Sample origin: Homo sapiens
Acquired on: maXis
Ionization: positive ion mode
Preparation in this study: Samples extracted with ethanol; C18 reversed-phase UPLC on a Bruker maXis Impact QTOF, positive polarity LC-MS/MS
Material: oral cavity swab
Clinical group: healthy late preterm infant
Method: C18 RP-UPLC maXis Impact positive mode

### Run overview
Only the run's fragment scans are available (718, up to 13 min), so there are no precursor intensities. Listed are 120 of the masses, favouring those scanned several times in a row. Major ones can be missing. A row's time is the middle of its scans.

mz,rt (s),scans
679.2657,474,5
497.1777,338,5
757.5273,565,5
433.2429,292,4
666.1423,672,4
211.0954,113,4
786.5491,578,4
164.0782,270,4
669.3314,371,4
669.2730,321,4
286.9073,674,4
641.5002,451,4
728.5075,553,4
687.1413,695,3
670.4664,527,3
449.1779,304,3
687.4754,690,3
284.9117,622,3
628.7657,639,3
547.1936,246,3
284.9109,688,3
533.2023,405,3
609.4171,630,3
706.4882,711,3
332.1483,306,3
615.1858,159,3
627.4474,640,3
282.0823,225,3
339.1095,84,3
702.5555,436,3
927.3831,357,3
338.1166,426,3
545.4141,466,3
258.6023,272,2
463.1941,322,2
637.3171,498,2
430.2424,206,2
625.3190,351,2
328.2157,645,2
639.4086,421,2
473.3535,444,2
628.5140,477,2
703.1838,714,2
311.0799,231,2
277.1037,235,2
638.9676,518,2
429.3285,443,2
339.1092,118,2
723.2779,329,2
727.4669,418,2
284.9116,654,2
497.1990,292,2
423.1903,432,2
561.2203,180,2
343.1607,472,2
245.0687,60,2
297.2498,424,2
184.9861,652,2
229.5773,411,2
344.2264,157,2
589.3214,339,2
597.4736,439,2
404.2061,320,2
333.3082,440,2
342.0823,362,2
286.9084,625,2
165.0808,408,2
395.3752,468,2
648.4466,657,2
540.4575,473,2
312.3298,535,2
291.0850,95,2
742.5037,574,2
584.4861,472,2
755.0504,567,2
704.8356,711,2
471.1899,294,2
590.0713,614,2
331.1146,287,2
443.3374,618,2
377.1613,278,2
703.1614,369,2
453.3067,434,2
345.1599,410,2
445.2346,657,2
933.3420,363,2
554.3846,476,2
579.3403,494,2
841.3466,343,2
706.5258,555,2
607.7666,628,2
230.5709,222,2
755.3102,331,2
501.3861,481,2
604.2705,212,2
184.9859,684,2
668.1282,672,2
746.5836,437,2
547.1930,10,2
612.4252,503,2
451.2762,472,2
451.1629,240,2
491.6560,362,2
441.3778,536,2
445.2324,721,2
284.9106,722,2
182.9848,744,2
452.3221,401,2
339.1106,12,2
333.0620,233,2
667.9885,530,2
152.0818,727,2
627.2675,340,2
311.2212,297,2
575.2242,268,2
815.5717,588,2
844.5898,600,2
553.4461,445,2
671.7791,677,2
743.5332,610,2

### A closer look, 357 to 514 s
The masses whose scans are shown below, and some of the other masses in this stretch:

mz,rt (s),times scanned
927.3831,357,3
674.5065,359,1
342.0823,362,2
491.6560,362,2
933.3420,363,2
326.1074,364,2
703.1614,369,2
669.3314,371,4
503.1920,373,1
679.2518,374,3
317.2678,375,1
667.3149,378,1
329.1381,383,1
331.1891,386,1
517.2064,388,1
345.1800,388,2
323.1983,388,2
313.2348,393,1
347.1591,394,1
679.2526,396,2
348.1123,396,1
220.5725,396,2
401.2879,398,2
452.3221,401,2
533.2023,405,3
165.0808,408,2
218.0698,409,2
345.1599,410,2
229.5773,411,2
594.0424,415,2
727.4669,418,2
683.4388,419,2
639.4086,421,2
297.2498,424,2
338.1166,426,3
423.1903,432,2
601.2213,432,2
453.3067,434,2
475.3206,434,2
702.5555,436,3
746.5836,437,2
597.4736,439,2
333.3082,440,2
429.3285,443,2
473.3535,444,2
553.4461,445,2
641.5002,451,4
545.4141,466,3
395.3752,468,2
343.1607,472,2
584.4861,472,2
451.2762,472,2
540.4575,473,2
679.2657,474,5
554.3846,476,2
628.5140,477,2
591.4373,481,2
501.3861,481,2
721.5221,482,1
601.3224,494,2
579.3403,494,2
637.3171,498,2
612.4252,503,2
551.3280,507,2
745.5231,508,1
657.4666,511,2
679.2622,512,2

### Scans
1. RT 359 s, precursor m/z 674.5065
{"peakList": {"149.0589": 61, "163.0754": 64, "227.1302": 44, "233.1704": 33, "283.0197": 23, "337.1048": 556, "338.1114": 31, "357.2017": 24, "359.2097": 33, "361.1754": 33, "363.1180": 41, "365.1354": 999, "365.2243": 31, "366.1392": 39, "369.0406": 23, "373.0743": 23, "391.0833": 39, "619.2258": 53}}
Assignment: Ion formula probably C33H72NO12+.

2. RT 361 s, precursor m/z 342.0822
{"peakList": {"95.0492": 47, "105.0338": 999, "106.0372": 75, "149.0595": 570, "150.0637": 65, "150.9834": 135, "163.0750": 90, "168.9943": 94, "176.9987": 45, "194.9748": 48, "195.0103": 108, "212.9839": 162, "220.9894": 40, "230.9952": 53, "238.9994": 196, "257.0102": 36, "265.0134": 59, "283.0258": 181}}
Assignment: Likely calcium adduct ion: CaC17H19N2OCl+.

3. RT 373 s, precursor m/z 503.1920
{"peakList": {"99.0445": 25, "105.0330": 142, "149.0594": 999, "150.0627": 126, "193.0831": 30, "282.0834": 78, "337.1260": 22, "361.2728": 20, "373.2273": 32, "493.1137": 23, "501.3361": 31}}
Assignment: Likely formula C26H30O10 ([M+H]+, ion C26H31O10+). This scan alone may not settle the call.
Possible structures for C26H30O10 [M+H]+ (probability): O=C(CCC(=O)OCCOCCOC(=O)c1ccccc1)OCCOCCOC(=O)c1ccccc1 (in silico) (0.11); not listed (0.89)
Peaks: 105.0330: C7H5O+; 149.0594: C9H9O2+

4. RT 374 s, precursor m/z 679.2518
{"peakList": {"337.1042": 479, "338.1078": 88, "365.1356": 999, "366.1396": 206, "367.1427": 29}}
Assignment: Likely formula C19H20O5 ([2M+Na]+, ion C38H40NaO10+). This ion alone may not settle the call.

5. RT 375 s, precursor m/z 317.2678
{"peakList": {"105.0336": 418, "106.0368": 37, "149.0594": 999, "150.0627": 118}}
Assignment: Likely formula C18H36O4 ([M+H]+, ion C18H37O4+).

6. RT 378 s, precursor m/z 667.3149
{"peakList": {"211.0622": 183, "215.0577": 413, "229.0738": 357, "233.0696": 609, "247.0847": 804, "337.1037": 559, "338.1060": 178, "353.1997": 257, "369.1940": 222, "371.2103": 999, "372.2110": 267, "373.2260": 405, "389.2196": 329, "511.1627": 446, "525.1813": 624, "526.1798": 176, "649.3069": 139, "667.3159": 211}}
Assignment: Neutral losses: H2O to 649.3069. Ranked ion formulas (unconfirmed): C38H43N4O7+ 0.12.

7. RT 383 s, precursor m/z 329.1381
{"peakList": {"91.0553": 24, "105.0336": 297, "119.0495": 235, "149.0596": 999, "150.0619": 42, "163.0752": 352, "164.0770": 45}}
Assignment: [M+H]+ of C19H20O5; best candidate, uncertain: 2-(2-benzoyloxyethoxy)ethyl 4-methylbenzoate, Cc1ccc(C(=O)OCCOCCOC(=O)c2ccccc2)cc1.
Possible structures for C19H20O5 [M+H]+ (probability): 2-(2-benzoyloxyethoxy)ethyl 4-methylbenzoate, Cc1ccc(C(=O)OCCOCCOC(=O)c2ccccc2)cc1 (0.61); not listed (0.39)
Peaks: 105.0336: C7H5O+; 119.0495: C8H7O+; 149.0596: C9H9O2+; 163.0752: C10H11O2+

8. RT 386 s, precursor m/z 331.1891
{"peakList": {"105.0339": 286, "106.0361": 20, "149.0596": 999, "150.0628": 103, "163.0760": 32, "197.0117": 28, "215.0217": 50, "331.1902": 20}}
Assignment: [M+Na]+ of C18H28O4; best candidate, uncertain: 2-(2-heptoxyethoxy)ethyl benzoate, CCCCCCCOCCOCCOC(=O)c1ccccc1.
Possible structures for C18H28O4 [M+Na]+ (probability): 2-(2-heptoxyethoxy)ethyl benzoate, CCCCCCCOCCOCCOC(=O)c1ccccc1 (0.58); not listed (0.42)
Peaks: 105.0339: C7H5O+; 149.0596: C9H9O2+; 331.1902: C18H28NaO4+ precursor

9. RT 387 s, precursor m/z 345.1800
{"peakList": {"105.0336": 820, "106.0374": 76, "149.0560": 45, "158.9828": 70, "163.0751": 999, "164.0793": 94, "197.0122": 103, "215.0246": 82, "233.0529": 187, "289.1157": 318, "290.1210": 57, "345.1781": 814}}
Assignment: Likely formula C15H31O5P ([M+Na]+, ion C15H31NaO5P+). Likely class: Organic phosphonic acids and derivatives. This scan alone may not settle the call.
Possible structures for C15H31O5P [M+Na]+ (probability): butyl 3-dibutoxyphosphorylpropanoate, CCCCOC(=O)CCP(=O)(OCCCC)OCCCC (0.33); butyl 2-dibutoxyphosphorylpropanoate, CCCCOC(=O)C(C)P(=O)(OCCCC)OCCCC (0.05); not listed (0.62)
Peaks: 105.0336: C7H5O+; 163.0751: C10H11O2+; 233.0529: C7H15NaO5P+; 289.1157: C11H23NaO5P+ loss of C4H8; 345.1781: C15H31NaO5P+ precursor

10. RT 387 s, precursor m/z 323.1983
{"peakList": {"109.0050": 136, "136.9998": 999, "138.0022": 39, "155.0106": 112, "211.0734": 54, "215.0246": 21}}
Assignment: Comes out with scan 9, and together they fit one molecule, C15H31O5P, as [M+Na]+ there and [M+H]+ here. Likely butyl 3-dibutoxyphosphorylpropanoate, CCCCOC(=O)CCP(=O)(OCCCC)OCCCC (C15H31O5P, [M+H]+).
Possible structures for C15H31O5P [M+H]+ (probability): butyl 3-dibutoxyphosphorylpropanoate, CCCCOC(=O)CCP(=O)(OCCCC)OCCCC (0.72); not listed (0.28)
Peaks: 109.0050: C2H6O3P+; 136.9998: C3H6O4P+; 211.0734: C7H16O5P+

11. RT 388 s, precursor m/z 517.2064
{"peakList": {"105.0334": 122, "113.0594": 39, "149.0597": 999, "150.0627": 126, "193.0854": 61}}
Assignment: Ion formula probably C27H33O10+. This ion alone may not settle the call.
Peaks: 105.0334: C7H5O+; 149.0597: C9H9O2+; 193.0854: C11H13O3+

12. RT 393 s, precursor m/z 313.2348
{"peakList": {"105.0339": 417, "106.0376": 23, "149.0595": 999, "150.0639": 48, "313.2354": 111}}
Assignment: Ranked ion formulas (unconfirmed): C18H33O4+ 0.15.

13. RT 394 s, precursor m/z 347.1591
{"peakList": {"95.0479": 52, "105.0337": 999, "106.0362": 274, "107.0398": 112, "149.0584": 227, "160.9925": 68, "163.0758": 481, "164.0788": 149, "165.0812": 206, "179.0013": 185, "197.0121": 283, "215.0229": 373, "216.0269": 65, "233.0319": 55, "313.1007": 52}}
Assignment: Ion formula probably C14H29NaO6P+. This scan alone may not settle the call.
Peaks: 105.0337: C7H5O+; 163.0758: C10H11O2+

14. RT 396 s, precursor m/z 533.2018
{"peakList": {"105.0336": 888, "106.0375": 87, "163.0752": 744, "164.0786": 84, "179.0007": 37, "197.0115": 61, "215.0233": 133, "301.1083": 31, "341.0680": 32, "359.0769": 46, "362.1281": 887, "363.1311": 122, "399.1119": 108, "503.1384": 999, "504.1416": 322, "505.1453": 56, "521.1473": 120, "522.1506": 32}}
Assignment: Ion formula probably C26H26FN8O4+. This spectrum alone may not be enough to confirm it.
Possible structures for C26H25FN8O4 [M+H]+ (probability): C#CCN(Cc1cc2c(=O)[nH]c(C)nc2cc1C)c1ccc(C(=O)NC(CCc2nn[nH]n2)C(=O)O)c(F)c1 (0.36); not listed (0.64)

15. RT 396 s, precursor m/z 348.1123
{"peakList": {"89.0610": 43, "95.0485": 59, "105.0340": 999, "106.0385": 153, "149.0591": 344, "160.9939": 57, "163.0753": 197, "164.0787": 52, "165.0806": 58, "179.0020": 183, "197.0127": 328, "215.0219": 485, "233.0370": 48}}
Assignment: No annotation.

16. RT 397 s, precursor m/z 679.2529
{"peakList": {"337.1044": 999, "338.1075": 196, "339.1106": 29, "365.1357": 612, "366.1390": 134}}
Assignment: Ranked ion formulas (unconfirmed): C40H39O10+ 0.17.

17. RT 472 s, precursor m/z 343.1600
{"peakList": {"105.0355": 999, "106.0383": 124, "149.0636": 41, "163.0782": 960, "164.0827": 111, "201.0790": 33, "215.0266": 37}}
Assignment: Ranked ion formulas (unconfirmed): C18H23N4OS+ 0.29.

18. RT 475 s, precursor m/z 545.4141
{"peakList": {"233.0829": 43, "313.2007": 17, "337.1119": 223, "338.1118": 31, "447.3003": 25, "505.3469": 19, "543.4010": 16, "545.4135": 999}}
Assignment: Ion formula probably C32H58NaO5+. This ion alone may not settle the call.

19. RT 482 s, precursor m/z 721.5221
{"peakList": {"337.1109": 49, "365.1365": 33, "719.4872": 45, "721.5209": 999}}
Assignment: Ion formula probably C40H74NaO9+. This ion alone may not settle the call.

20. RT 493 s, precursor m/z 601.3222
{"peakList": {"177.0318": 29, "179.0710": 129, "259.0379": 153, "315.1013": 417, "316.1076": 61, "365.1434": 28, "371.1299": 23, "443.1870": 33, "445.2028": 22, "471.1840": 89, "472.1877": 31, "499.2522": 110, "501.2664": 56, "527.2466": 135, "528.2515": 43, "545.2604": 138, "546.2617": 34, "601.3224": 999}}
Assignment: Neutral losses: C4H8 to 545.2604. Ranked ion formulas (unconfirmed): C30H49O12+ 0.19.

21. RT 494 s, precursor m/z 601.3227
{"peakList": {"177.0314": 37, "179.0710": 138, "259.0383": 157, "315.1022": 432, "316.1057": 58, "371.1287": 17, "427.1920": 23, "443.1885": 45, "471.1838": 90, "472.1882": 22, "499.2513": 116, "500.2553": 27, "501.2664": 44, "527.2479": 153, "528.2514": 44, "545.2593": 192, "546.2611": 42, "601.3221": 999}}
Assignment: Neutral losses: C4H8 to 545.2593. Ranked ion formulas (unconfirmed): C30H49O12+ 0.18.

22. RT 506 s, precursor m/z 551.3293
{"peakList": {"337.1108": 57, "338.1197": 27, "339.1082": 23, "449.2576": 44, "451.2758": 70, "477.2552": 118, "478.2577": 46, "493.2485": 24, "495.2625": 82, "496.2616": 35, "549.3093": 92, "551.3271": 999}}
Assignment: Likely formula C33H43FN2O4 ([M+H]+, ion C33H44FN2O4+). This scan alone may not settle the call.
Possible structures for C33H43FN2O4 [M+H]+ (probability): Cc1nc2c(cc(C3CCC(C)(C)CC3)n2C)c(-c2cc(F)c3c(c2C)CCCO3)c1C(OC(C)(C)C)C(=O)O (0.27); not listed (0.73)
Peaks: 338.1197: C20H17FNO3+; 477.2552: C29H34FN2O3+ loss of C4H10O; 493.2485: C29H34FN2O4+ loss of C4H10; 495.2625: C29H36FN2O4+ loss of C4H8; 551.3271: C33H44FN2O4+ precursor

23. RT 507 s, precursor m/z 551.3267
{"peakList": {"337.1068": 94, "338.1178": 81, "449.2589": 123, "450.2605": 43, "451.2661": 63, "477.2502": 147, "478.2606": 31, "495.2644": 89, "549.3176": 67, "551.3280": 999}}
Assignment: Likely formula C33H43FN2O4 ([M+H]+, ion C33H44FN2O4+). This scan alone may not settle the call.
Possible structures for C33H43FN2O4 [M+H]+ (probability): Cc1nc2c(cc(C3CCC(C)(C)CC3)n2C)c(-c2cc(F)c3c(c2C)CCCO3)c1C(OC(C)(C)C)C(=O)O (0.27); not listed (0.73)
Peaks: 338.1178: C20H17FNO3+; 477.2502: C29H34FN2O3+ loss of C4H10O; 495.2644: C29H36FN2O4+ loss of C4H8; 551.3280: C33H44FN2O4+ precursor

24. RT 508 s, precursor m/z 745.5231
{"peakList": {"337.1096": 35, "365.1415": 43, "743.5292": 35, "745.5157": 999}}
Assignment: Ion formula probably C38H79KN2O7P+. This ion alone may not settle the call.

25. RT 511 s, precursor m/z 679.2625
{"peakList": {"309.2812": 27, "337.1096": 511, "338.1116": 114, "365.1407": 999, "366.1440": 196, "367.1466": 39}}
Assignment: Ranked ion formulas (unconfirmed): C33H43O15+ 0.31.

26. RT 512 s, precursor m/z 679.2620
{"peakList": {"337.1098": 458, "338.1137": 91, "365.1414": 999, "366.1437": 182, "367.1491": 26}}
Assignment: Ranked ion formulas (unconfirmed): C33H43O15+ 0.37.

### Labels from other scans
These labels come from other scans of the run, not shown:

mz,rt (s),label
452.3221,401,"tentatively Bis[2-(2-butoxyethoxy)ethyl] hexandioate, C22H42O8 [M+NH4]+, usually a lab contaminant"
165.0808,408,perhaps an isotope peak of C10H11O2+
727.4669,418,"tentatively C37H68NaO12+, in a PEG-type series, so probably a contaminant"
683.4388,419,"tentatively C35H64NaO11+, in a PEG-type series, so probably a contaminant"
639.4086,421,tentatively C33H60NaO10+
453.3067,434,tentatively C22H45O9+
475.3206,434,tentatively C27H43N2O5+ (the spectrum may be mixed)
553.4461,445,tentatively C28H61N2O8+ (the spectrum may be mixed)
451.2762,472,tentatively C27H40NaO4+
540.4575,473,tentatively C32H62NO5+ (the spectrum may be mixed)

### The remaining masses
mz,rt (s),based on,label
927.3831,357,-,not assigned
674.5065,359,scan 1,tentatively C33H72NO12+
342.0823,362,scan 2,probably a calcium adduct ion
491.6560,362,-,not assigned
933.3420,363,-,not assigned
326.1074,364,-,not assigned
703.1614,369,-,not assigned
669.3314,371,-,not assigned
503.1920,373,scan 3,probably C26H30O10 [M+H]+
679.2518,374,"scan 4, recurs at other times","probably C19H20O5 [2M+Na]+ (perhaps background, or a peak's tail)"
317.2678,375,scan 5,probably C18H36O4 [M+H]+
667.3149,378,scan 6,not assigned
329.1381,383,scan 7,"tentatively 2-(2-benzoyloxyethoxy)ethyl 4-methylbenzoate, C19H20O5 [M+H]+, usually a lab contaminant"
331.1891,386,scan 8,"tentatively 2-(2-heptoxyethoxy)ethyl benzoate, C18H28O4 [M+Na]+, usually a lab contaminant"
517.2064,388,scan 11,tentatively C27H33O10+
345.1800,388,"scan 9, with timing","probably [M+Na]+ of the molecule that gives 323.1983 (likely butyl 3-dibutoxyphosphorylpropanoate), usually a lab contaminant"
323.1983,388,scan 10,"likely butyl 3-dibutoxyphosphorylpropanoate, C15H31O5P [M+H]+, usually a lab contaminant"
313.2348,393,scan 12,not assigned
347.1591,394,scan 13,tentatively C14H29NaO6P+
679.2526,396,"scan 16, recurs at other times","not assigned (perhaps background, or a peak's tail)"
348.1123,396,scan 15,not assigned
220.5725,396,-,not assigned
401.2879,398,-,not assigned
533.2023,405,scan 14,tentatively C26H26FN8O4+
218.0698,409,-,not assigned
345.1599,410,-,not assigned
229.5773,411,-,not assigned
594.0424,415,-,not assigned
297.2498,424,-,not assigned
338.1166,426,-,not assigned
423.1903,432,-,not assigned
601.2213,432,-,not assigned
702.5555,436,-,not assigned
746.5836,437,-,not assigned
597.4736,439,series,"probably an ethoxylated polymer, one of a series 44.026 Da apart in neutral mass"
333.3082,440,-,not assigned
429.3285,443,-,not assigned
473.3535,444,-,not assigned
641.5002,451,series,"probably an ethoxylated polymer, one of a series 44.026 Da apart in neutral mass"
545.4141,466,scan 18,tentatively C32H58NaO5+
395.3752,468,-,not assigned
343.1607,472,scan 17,not assigned
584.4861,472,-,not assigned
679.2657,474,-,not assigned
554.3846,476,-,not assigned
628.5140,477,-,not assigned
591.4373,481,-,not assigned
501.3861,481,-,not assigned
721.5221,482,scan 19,tentatively C40H74NaO9+
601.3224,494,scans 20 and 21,not assigned
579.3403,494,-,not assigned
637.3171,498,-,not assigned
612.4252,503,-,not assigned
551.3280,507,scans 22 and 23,probably C33H43FN2O4 [M+H]+
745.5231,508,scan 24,tentatively C38H79KN2O7P+
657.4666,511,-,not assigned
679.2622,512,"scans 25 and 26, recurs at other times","not assigned (perhaps background, or a peak's tail)"

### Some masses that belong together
- At 388 s, 2 masses probably come from one molecule, likely butyl 3-dibutoxyphosphorylpropanoate (C15H31O5P), usually a lab contaminant: 323.1983 [M+H]+ and 345.1800 [M+Na]+.